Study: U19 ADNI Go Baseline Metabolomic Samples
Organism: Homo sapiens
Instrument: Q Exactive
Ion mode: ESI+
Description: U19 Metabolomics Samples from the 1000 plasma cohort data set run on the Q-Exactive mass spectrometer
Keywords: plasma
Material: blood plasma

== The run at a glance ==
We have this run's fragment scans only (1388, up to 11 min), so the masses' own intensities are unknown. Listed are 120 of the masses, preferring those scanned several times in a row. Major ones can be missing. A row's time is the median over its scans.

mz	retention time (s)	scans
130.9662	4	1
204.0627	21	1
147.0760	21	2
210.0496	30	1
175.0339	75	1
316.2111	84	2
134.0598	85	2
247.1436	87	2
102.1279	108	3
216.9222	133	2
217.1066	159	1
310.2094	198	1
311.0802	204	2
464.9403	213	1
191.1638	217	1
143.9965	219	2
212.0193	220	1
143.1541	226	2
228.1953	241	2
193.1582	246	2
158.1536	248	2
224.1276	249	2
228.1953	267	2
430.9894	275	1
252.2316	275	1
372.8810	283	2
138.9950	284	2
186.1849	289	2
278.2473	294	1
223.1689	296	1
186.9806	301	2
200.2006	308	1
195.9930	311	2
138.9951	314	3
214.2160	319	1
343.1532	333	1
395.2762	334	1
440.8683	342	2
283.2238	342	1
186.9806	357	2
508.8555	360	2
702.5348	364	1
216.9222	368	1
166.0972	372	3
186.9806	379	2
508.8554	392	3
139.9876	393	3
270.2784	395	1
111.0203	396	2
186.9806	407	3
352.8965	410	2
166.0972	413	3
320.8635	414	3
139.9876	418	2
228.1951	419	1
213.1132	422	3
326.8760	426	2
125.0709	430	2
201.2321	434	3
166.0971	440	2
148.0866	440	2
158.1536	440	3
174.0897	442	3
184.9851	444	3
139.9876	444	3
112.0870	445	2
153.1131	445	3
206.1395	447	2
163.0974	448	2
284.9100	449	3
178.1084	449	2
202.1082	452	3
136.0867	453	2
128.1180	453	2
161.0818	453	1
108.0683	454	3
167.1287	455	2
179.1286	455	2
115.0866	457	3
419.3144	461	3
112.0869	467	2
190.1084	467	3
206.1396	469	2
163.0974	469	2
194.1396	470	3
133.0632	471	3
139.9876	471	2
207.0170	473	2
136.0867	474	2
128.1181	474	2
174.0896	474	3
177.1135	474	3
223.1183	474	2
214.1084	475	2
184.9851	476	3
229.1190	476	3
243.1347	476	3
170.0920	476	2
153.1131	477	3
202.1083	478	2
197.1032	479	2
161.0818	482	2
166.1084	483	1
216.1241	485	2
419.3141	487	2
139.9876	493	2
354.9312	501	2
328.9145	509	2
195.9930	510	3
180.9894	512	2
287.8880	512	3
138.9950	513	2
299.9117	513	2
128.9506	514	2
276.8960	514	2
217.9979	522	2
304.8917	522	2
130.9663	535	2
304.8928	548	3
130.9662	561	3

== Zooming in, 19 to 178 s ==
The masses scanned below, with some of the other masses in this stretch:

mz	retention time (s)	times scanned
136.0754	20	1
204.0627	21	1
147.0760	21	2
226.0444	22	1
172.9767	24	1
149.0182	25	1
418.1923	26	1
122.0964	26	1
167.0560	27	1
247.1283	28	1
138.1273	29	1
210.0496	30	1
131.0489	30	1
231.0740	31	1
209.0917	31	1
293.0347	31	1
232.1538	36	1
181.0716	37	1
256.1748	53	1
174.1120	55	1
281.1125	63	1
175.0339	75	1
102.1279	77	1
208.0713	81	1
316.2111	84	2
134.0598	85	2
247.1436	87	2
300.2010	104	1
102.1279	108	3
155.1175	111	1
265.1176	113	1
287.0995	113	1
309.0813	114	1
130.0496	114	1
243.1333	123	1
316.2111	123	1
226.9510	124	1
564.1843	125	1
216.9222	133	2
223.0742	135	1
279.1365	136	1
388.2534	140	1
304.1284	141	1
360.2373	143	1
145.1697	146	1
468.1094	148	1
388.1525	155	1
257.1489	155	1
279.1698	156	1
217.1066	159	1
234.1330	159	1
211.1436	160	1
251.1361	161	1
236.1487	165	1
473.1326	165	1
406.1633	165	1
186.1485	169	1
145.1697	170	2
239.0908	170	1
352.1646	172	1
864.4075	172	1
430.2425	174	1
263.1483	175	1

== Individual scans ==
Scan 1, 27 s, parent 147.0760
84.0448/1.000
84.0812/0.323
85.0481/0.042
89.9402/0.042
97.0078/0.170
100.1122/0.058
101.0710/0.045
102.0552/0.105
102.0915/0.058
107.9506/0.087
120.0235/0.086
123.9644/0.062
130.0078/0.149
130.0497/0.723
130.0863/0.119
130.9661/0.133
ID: C5H10N2O3, seen as [M+H]+; assigned to Glutamine, NC(=O)CCC(N)C(=O)O. Class: Carboxylic acids and derivatives.
Candidates for C5H10N2O3 [M+H]+, with the chance of each: Glutamine, NC(=O)CCC(N)C(=O)O (0.94); other (0.06)
Peaks: 84.0448 C4H6NO+ (loss of CH5NO2); 101.0710 C4H9N2O+ (loss of CH2O2); 102.0552 C4H8NO2+ (loss of CH3NO); 130.0497 C5H8NO3+ (loss of NH3)

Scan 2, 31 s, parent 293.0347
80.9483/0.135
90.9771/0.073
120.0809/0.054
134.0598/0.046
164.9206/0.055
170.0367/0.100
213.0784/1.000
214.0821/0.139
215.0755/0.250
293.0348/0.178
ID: Ion C10H14ClN2O4S+, likely [M+H]+ of C10H13ClN2O4S; structure open. Class: Diazinanes.
Candidates for C10H13ClN2O4S [M+H]+, with the chance of each: O=S(=O)(O)Oc1cc(N2CCNCC2)ccc1Cl (in silico) (0.09); O=S(=O)(O)Oc1ccc(N2CCNCC2)cc1Cl (in silico) (0.09); other (0.82)
Peaks: 120.0809 C8H10N+; 134.0598 C8H8NO+; 170.0367 C8H9ClNO+; 213.0784 C10H14ClN2O+ (loss of SO3); 293.0348 C10H14ClN2O4S+ (precursor)

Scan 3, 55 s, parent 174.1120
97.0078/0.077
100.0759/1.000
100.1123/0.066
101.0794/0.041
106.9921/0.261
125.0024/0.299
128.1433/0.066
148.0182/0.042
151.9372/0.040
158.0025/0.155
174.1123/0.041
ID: Ion C8H16NO3+, likely [M+H]+ of C8H15NO3; structure open.
Peaks: 100.0759 C5H10NO+ (loss of C3H6O2); 100.1123 C6H14N+ (loss of C2H2O3); 174.1123 C8H16NO3+ (precursor)

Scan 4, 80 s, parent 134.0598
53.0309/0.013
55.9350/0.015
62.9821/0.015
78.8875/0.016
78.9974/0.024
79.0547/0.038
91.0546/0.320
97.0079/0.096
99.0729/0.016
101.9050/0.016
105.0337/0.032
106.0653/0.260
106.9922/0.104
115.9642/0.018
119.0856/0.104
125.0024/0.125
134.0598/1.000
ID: Ion formula C8H8NO+; adduct and structure open.
Candidates for C8H7NO [M+H]+, with the chance of each: 2-Oxindole, O=C1Cc2ccccc2N1 (0.19); Isoindolin-1-one, OC1=NCc2ccccc21 (0.08); other (0.73)
Peaks: 79.0547 C6H7+ (loss of C2HNO); 91.0546 C7H7+ (loss of HNCO); 105.0337 C7H5O+ (loss of CH3N); 106.0653 C7H8N+ (loss of CO); 134.0598 C8H8NO+ (precursor)

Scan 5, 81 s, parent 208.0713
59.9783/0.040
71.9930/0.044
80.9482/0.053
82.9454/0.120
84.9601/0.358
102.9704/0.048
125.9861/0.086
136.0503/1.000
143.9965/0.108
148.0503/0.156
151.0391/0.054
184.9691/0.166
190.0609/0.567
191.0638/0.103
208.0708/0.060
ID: Ion C9H10N3O3+, likely [M+H]+ of C9H9N3O3; structure open.
Candidates for C9H9N3O3 [M+H]+, with the chance of each: triazolopropionic acid, O=C(O)CCn1nc2ccccn2c1=O (0.45); other (0.55)
Peaks: 136.0503 C6H6N3O+ (loss of C3H4O2); 148.0503 C7H6N3O+ (loss of C2H4O2); 151.0391 C8H7O3+ (loss of CH3N3); 190.0609 C9H8N3O2+ (loss of H2O); 208.0708 C9H10N3O3+ (precursor)

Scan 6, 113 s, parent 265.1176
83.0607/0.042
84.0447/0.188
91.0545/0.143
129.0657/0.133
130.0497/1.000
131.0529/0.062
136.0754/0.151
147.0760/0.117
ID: C13H16N2O4, seen as [M+H]+. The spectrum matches Phenylacetylglutamine, N=C(O)CCC(N=C(O)Cc1ccccc1)C(=O)O (MSI level 2). Class: Organic acids and derivatives > Carboxylic acids and derivatives.
Peaks: 83.0607 C4H7N2+; 84.0447 C4H6NO+; 91.0545 C7H7+ benzyl/tropylium; 129.0657 C5H9N2O2+; 130.0497 C5H8NO3+ (*C(CCC(=N)O)C(=O)O); 136.0754 C8H10NO+ (*N=C(O)Cc1ccccc1); 147.0760 C5H11N2O3+

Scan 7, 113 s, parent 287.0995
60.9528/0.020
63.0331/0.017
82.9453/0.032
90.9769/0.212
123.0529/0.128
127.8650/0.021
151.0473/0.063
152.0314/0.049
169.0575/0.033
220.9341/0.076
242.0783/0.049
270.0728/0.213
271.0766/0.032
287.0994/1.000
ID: Elutes with scan 6, and together they fit one molecule, C13H16N2O4, as [M+H]+ there and [M+Na]+ here. C13H16N2O4, seen as [M+Na]+; assigned to Phenylacetylglutamine, NC(=O)CCC(NC(=O)Cc1ccccc1)C(=O)O. Class: Carboxylic acids and derivatives.
Candidates for C13H16N2O4 [M+Na]+, with the chance of each: Phenylacetylglutamine, NC(=O)CCC(NC(=O)Cc1ccccc1)C(=O)O (0.94); other (0.06)
Peaks: 123.0529 C4H8N2NaO+; 151.0473 C5H8N2NaO2+; 152.0314 C5H7NNaO3+; 169.0575 C5H10N2NaO3+; 242.0783 C12H13NNaO3+ (loss of CH3NO); 270.0728 C13H13NNaO4+ (loss of NH3); 287.0994 C13H16N2NaO4+ (precursor)

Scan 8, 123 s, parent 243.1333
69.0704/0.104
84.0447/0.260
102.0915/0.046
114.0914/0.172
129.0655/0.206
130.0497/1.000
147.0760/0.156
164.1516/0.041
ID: Ion C11H19N2O4+, likely [M+H]+ of C11H18N2O4; structure open. Class: Carboxylic acids and derivatives.
Peaks: 69.0704 C5H9+; 84.0447 C4H6NO+; 102.0915 C5H12NO+; 114.0914 C6H12NO+; 129.0655 C5H9N2O2+; 130.0497 C5H8NO3+; 147.0760 C5H11N2O3+ (loss of C6H8O)

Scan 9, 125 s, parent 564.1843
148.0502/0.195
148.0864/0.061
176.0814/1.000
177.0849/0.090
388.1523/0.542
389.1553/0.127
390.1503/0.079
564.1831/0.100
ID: Ion C25H31ClN5O8+, likely [M+H]+ of C25H30ClN5O8; structure open. Class: Diazinanes.
Candidates for C25H30ClN5O8 [M+H]+, with the chance of each: O=C(O)C1OC(Oc2ccc(N3CCN(CCCn4nc5ccccn5c4=O)CC3)cc2Cl)C(O)C(O)C1O (in silico) (0.21); other (0.79)
Peaks: 148.0502 C7H6N3O+; 148.0864 C8H10N3+; 176.0814 C9H10N3O+; 564.1831 C25H31ClN5O8+ (precursor)

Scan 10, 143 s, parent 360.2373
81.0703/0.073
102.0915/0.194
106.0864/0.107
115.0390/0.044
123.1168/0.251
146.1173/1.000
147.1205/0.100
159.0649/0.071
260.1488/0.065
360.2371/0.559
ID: Ion C18H34NO6+, likely [M+H]+ of C18H33NO6; structure open.
Candidates for C18H33NO6 [M+H]+, with the chance of each: COC(=O)CCC(=O)OC1CC(C)(C)N(OCC(C)(C)O)C(C)(C)C1 (0.04); CC(C)(O)CON1C(C)(C)CC(OC(=O)CCCC(=O)O)CC1(C)C (0.03); CC1(C)CC(O)CC(C)(C)N1CCOCCOC(=O)CCCC(=O)O (in silico) (0.03); other (0.90)
Peaks: 81.0703 C6H9+; 102.0915 C5H12NO+; 106.0864 C4H12NO2+; 115.0390 C5H7O3+; 123.1168 C9H15+; 146.1173 C7H16NO2+; 159.0649 C7H11O4+; 260.1488 C12H22NO5+; 360.2371 C18H34NO6+ (precursor)

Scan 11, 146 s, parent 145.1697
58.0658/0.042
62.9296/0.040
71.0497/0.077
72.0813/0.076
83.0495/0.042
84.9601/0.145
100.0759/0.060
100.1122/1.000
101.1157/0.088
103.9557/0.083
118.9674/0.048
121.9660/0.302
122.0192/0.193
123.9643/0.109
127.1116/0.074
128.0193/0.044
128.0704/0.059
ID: Ion C8H21N2+, likely [M+H]+ of C8H20N2; structure open. Class: Organonitrogen compounds.
Candidates for C8H20N2 [M+H]+, with the chance of each: N,N'-diethylbutane-1,4-diamine, CCNCCCCNCC (0.27); other (0.73)
Peaks: 58.0658 C3H8N+ (loss of C5H13N); 72.0813 C4H10N+ (loss of C4H11N); 100.1122 C6H14N+ (loss of C2H7N)

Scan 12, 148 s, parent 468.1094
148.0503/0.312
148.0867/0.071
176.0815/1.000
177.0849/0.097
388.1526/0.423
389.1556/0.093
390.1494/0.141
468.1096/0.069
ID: Ion C19H23ClN5O5S+, likely [M+H]+ of C19H22ClN5O5S; structure open. Class: Diazinanes.
Candidates for C19H22ClN5O5S [M+H]+, with the chance of each: O=c1n(CCCN2CCN(c3ccc(OS(=O)(=O)O)c(Cl)c3)CC2)nc2ccccn12 (in silico) (0.14); O=c1n(CCCN2CCN(c3ccc(Cl)c(OS(=O)(=O)O)c3)CC2)nc2ccccn12 (in silico) (0.08); other (0.78)
Peaks: 148.0503 C7H6N3O+; 148.0867 C8H10N3+; 176.0815 C9H10N3O+; 388.1526 C19H23ClN5O2+ (loss of SO3); 468.1096 C19H23ClN5O5S+ (precursor)

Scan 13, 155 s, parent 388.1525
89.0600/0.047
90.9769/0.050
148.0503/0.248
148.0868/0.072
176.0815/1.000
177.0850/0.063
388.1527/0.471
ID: Tentatively 4'-hydroxytrazodone, O=c1n(CCCN2CCN(c3ccc(O)c(Cl)c3)CC2)nc2ccccn12 (C19H22ClN5O2, [M+H]+). Class: Diazinanes.
Candidates for C19H22ClN5O2 [M+H]+, with the chance of each: 4'-hydroxytrazodone, O=c1n(CCCN2CCN(c3ccc(O)c(Cl)c3)CC2)nc2ccccn12 (0.62); O=c1n(CCC[N+]2([O-])CCN(c3cccc(Cl)c3)CC2)nc2ccccn12 (0.04); other (0.34)
Peaks: 148.0503 C7H6N3O+; 148.0868 C8H10N3+; 176.0815 C9H10N3O+; 388.1527 C19H23ClN5O2+ (precursor)

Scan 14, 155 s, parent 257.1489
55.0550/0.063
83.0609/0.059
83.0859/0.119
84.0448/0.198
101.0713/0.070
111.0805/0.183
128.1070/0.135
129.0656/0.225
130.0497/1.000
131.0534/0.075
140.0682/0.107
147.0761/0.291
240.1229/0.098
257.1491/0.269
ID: Ion C12H21N2O4+, likely [M+H]+ of C12H20N2O4; structure open. Class: Carboxylic acids and derivatives.
Candidates for C12H20N2O4 [M+H]+, with the chance of each: N(2)-[(2E)-3-methylhex-2-enoyl]-glutamine, CCCC(C)=CC(=O)NC(CCC(N)=O)C(=O)O (0.17); 5-amino-2-(hept-2-enoylamino)-5-oxopentanoic acid, CCCCC=CC(=O)NC(CCC(N)=O)C(=O)O (in silico) (0.06); other (0.77)
Peaks: 55.0550 C4H7+; 83.0609 C4H7N2+; 83.0859 C6H11+; 84.0448 C4H6NO+; 101.0713 C4H9N2O+; 111.0805 C7H11O+; 128.1070 C7H14NO+; 129.0656 C5H9N2O2+; 130.0497 C5H8NO3+; 147.0761 C5H11N2O3+; 240.1229 C12H18NO4+ (loss of NH3); 257.1491 C12H21N2O4+ (precursor)

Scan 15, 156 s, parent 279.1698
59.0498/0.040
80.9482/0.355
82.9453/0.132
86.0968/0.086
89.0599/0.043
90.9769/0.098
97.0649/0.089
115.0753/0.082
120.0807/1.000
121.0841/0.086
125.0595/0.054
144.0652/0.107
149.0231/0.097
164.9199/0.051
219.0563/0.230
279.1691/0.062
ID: Ion C15H23N2O3+, likely [M+H]+ of C15H22N2O3; structure open. Class: Carboxylic acids and derivatives.
Peaks: 59.0498 C3H7O+; 86.0968 C5H12N+; 97.0649 C6H9O+; 115.0753 C6H11O2+; 120.0807 C8H10N+; 125.0595 C7H9O2+; 144.0652 C6H10NO3+; 149.0231 C8H5O3+; 279.1691 C15H23N2O3+ (precursor)

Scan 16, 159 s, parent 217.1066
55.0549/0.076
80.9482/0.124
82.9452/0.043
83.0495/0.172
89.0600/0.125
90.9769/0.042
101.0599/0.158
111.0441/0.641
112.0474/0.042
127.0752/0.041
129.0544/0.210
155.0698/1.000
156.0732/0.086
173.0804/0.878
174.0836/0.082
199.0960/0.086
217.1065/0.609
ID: Ion formula C10H17O5+; adduct and structure open.
Peaks: 55.0549 C4H7+; 83.0495 C5H7O+; 89.0600 C4H9O2+; 101.0599 C5H9O2+; 111.0441 C6H7O2+; 127.0752 C7H11O2+ (loss of C3H6O3); 129.0544 C6H9O3+ (loss of C4H8O2); 155.0698 C8H11O3+ (loss of C2H6O2); 173.0804 C8H13O4+ (loss of C2H4O); 199.0960 C10H15O4+ (loss of H2O); 217.1065 C10H17O5+ (precursor)

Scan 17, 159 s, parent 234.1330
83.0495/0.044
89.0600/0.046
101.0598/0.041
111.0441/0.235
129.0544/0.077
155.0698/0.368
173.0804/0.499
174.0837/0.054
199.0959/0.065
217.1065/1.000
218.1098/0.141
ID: Ion formula C10H20NO5+; adduct and structure open.
Peaks: 83.0495 C5H7O+; 89.0600 C4H9O2+; 101.0598 C5H9O2+; 111.0441 C6H7O2+; 129.0544 C6H9O3+; 155.0698 C8H11O3+; 173.0804 C8H13O4+ (loss of C2H7NO); 199.0959 C10H15O4+ (loss of H2O + NH3); 217.1065 C10H17O5+ (loss of NH3)

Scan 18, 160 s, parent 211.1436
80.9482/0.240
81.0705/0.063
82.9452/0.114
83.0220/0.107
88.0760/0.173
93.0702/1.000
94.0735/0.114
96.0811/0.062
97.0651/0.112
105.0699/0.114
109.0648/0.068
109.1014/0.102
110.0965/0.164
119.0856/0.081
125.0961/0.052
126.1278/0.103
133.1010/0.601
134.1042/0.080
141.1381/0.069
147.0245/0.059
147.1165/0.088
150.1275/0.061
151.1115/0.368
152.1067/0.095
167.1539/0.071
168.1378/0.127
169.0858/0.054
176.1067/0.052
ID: Ion formula C11H19N2O2+; adduct and structure open.
Peaks: 81.0705 C6H9+; 88.0760 C4H10NO+; 93.0702 C7H9+; 96.0811 C6H10N+; 97.0651 C6H9O+; 105.0699 C8H9+; 109.0648 C7H9O+; 109.1014 C8H13+; 110.0965 C7H12N+; 119.0856 C9H11+ (loss of C2H8N2O2); 125.0961 C8H13O+ (loss of C3H6N2O); 126.1278 C8H16N+ (loss of C3H3NO2); 133.1010 C10H13+ (loss of CH6N2O2); 141.1381 C8H17N2+ (loss of C3H2O2); 150.1275 C10H16N+ (loss of CH3NO2); 151.1115 C10H15O+ (loss of CH4N2O); 152.1067 C9H14NO+ (loss of C2H5NO); 167.1539 C10H19N2+ (loss of CO2); 168.1378 C10H18NO+ (loss of HNCO); 176.1067 C11H14NO+ (loss of H2O + NH3)

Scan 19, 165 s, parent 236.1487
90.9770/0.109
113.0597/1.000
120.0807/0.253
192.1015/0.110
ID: Ion formula C10H22NO5+; adduct and structure open.
Peaks: 113.0597 C6H9O2+

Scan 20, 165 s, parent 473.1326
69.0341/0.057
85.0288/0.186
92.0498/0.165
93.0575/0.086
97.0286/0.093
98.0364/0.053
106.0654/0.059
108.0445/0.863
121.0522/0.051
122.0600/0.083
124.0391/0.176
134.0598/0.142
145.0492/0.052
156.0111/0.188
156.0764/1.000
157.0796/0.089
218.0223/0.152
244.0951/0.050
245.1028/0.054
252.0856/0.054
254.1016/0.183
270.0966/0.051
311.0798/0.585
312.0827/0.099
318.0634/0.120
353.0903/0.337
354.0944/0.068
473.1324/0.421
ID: Ion C18H25N4O9S+, likely [M+H]+ of C18H24N4O9S; structure open. Class: Benzene and substituted derivatives.
Candidates for C18H24N4O9S [M+H]+, with the chance of each: COc1cc(NS(=O)(=O)c2ccc(NC3OC(CO)C(O)C(O)C3O)cc2)nc(OC)n1 (in silico) (0.18); other (0.82)
Peaks: 69.0341 C4H5O+; 85.0288 C4H5O2+; 92.0498 C6H6N+; 97.0286 C5H5O2+; 106.0654 C7H8N+; 108.0445 C6H6NO+; 122.0600 C7H8NO+; 124.0391 C6H6NO2+; 134.0598 C8H8NO+; 145.0492 C6H9O4+; 156.0111 C6H6NO2S+; 156.0764 C6H10N3O2+; 218.0223 C6H8N3O4S+; 252.0856 C12H14NO5+; 254.1016 C12H16NO5+; 270.0966 C12H16NO6+; 318.0634 C12H16NO7S+; 473.1324 C18H25N4O9S+ (precursor)

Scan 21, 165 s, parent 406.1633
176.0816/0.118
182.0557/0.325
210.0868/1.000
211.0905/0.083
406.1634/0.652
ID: Tentative composition C19H25ClN5O3+.
Peaks: 176.0816 C9H10N3O+; 182.0557 C7H8N3O3+; 210.0868 C9H12N3O3+; 406.1634 C19H25ClN5O3+ (precursor)

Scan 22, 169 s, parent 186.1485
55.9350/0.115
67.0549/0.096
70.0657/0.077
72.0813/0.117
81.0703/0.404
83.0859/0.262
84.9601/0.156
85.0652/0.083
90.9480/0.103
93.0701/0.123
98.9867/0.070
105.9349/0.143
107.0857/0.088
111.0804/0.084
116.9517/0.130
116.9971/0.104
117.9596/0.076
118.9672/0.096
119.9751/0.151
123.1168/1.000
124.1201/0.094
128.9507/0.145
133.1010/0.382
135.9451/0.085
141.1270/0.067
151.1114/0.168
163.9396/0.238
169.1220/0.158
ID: Ion C10H20NO2+, likely [M+NH4]+ of C10H16O2; structure open.
Candidates for C10H16O2 [M+NH4]+, with the chance of each: 3,6-dimethyl-octahydro-1-benzofuran-2-one, CC1CCC2C(C1)OC(=O)C2C (0.11); CC1COC(=O)C2C(C)CCC12 (0.07); Iridodial, CC(C=O)C1CCC(C)C1C=O (0.06); other (0.76)
Peaks: 67.0549 C5H7+; 81.0703 C6H9+; 83.0859 C6H11+; 85.0652 C5H9O+; 93.0701 C7H9+; 107.0857 C8H11+; 111.0804 C7H11O+ (loss of C3H9NO); 123.1168 C9H15+ (loss of CH5NO2); 133.1010 C10H13+ (loss of 2 H2O + NH3); 141.1270 C9H17O+ (loss of CH3NO); 151.1114 C10H15O+ (loss of H2O + NH3); 169.1220 C10H17O2+ (loss of NH3)

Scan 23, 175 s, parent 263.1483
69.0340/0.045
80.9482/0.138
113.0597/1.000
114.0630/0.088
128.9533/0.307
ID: Ion C12H23O6+, likely [M+H]+ of C12H22O6; structure open.
Candidates for C12H22O6 [M+H]+, with the chance of each: C=C(C)C(=O)OCCOCCOCCOCCO (0.12); CC=CC(=O)OCCOCCOCCOCCO (0.10); O=C(OCCOCCOCCOCCO)C1CC1 (in silico) (0.07); other (0.71)
Peaks: 69.0340 C4H5O+; 113.0597 C6H9O2+

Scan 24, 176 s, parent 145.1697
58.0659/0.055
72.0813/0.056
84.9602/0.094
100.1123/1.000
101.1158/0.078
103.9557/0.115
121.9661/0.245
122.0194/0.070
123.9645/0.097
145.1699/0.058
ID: Ion C8H21N2+, likely [M+H]+ of C8H20N2; structure open. Class: Organonitrogen compounds.
Candidates for C8H20N2 [M+H]+, with the chance of each: N,N'-diethylbutane-1,4-diamine, CCNCCCCNCC (0.27); other (0.73)
Peaks: 58.0659 C3H8N+ (loss of C5H13N); 72.0813 C4H10N+ (loss of C4H11N); 100.1123 C6H14N+ (loss of C2H7N); 145.1699 C8H21N2+ (precursor)

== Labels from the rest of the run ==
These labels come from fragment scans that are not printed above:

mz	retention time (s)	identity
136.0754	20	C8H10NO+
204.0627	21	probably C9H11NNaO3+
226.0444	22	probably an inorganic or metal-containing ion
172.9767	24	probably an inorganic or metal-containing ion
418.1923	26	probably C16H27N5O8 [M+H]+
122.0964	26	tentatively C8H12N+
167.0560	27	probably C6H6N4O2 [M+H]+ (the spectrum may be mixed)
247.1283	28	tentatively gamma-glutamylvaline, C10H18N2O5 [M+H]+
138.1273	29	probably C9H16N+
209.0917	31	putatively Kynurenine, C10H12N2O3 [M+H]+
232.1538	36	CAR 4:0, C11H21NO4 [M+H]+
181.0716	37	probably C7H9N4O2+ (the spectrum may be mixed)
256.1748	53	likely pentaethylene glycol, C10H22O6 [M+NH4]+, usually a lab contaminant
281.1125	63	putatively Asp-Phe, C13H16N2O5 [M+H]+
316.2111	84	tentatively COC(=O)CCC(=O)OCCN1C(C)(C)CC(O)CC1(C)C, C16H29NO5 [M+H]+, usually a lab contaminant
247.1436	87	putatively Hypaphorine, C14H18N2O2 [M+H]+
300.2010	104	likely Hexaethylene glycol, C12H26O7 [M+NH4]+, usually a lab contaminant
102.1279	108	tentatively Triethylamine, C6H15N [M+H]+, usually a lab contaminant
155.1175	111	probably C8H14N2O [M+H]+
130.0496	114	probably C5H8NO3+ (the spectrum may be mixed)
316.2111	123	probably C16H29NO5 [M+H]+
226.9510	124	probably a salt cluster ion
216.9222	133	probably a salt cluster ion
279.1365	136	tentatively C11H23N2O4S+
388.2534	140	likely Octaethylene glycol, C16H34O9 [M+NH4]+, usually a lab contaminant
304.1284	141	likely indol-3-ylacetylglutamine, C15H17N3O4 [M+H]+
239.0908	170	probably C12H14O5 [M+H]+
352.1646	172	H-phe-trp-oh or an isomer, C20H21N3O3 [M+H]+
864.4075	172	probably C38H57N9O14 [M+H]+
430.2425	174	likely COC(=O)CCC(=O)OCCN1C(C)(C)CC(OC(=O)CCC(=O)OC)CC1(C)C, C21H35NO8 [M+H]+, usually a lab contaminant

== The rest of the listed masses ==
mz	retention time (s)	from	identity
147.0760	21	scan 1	Glutamine, C5H10N2O3 [M+H]+
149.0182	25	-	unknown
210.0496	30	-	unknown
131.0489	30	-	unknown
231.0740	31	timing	probably [M+Na]+ of the molecule that gives 209.0917 (putatively Kynurenine)
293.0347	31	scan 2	probably C10H13ClN2O4S [M+H]+
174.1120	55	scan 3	probably C8H15NO3 [M+H]+
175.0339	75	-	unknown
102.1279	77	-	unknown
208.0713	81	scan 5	probably C9H9N3O3 [M+H]+
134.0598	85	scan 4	C8H8NO+
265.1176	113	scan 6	putatively Phenylacetylglutamine, C13H16N2O4 [M+H]+
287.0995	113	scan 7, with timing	probably [M+Na]+ of the molecule that gives 265.1176 (putatively Phenylacetylglutamine)
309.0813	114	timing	probably [M+2Na-H]+ of the molecule that gives 265.1176 (putatively Phenylacetylglutamine)
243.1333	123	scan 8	probably C11H18N2O4 [M+H]+
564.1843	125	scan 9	probably C25H30ClN5O8 [M+H]+
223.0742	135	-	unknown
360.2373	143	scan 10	probably C18H33NO6 [M+H]+
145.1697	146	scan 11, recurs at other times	probably C8H20N2 [M+H]+ (perhaps background, or a peak's tail)
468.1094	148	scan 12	probably C19H22ClN5O5S [M+H]+
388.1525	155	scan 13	tentatively 4'-hydroxytrazodone, C19H22ClN5O2 [M+H]+
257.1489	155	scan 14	probably C12H20N2O4 [M+H]+
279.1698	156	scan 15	probably C15H22N2O3 [M+H]+
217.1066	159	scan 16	C10H17O5+
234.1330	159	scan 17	C10H20NO5+
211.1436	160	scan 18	C11H19N2O2+
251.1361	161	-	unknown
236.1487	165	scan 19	C10H22NO5+
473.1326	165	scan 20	probably C18H24N4O9S [M+H]+
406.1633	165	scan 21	tentatively C19H25ClN5O3+
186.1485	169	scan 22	probably C10H16O2 [M+NH4]+
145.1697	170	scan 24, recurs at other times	probably C8H20N2 [M+H]+ (perhaps background, or a peak's tail)
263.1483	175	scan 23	probably C12H22O6 [M+H]+

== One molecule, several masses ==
- At 31 s, 2 masses probably come from one molecule, putatively Kynurenine (C10H12N2O3): 209.0917 [M+H]+ and 231.0740 [M+Na]+.
- At 113 s, 3 masses probably come from one molecule, putatively Phenylacetylglutamine (C13H16N2O4): 265.1176 [M+H]+, 287.0995 [M+Na]+ and 309.0813 [M+2Na-H]+.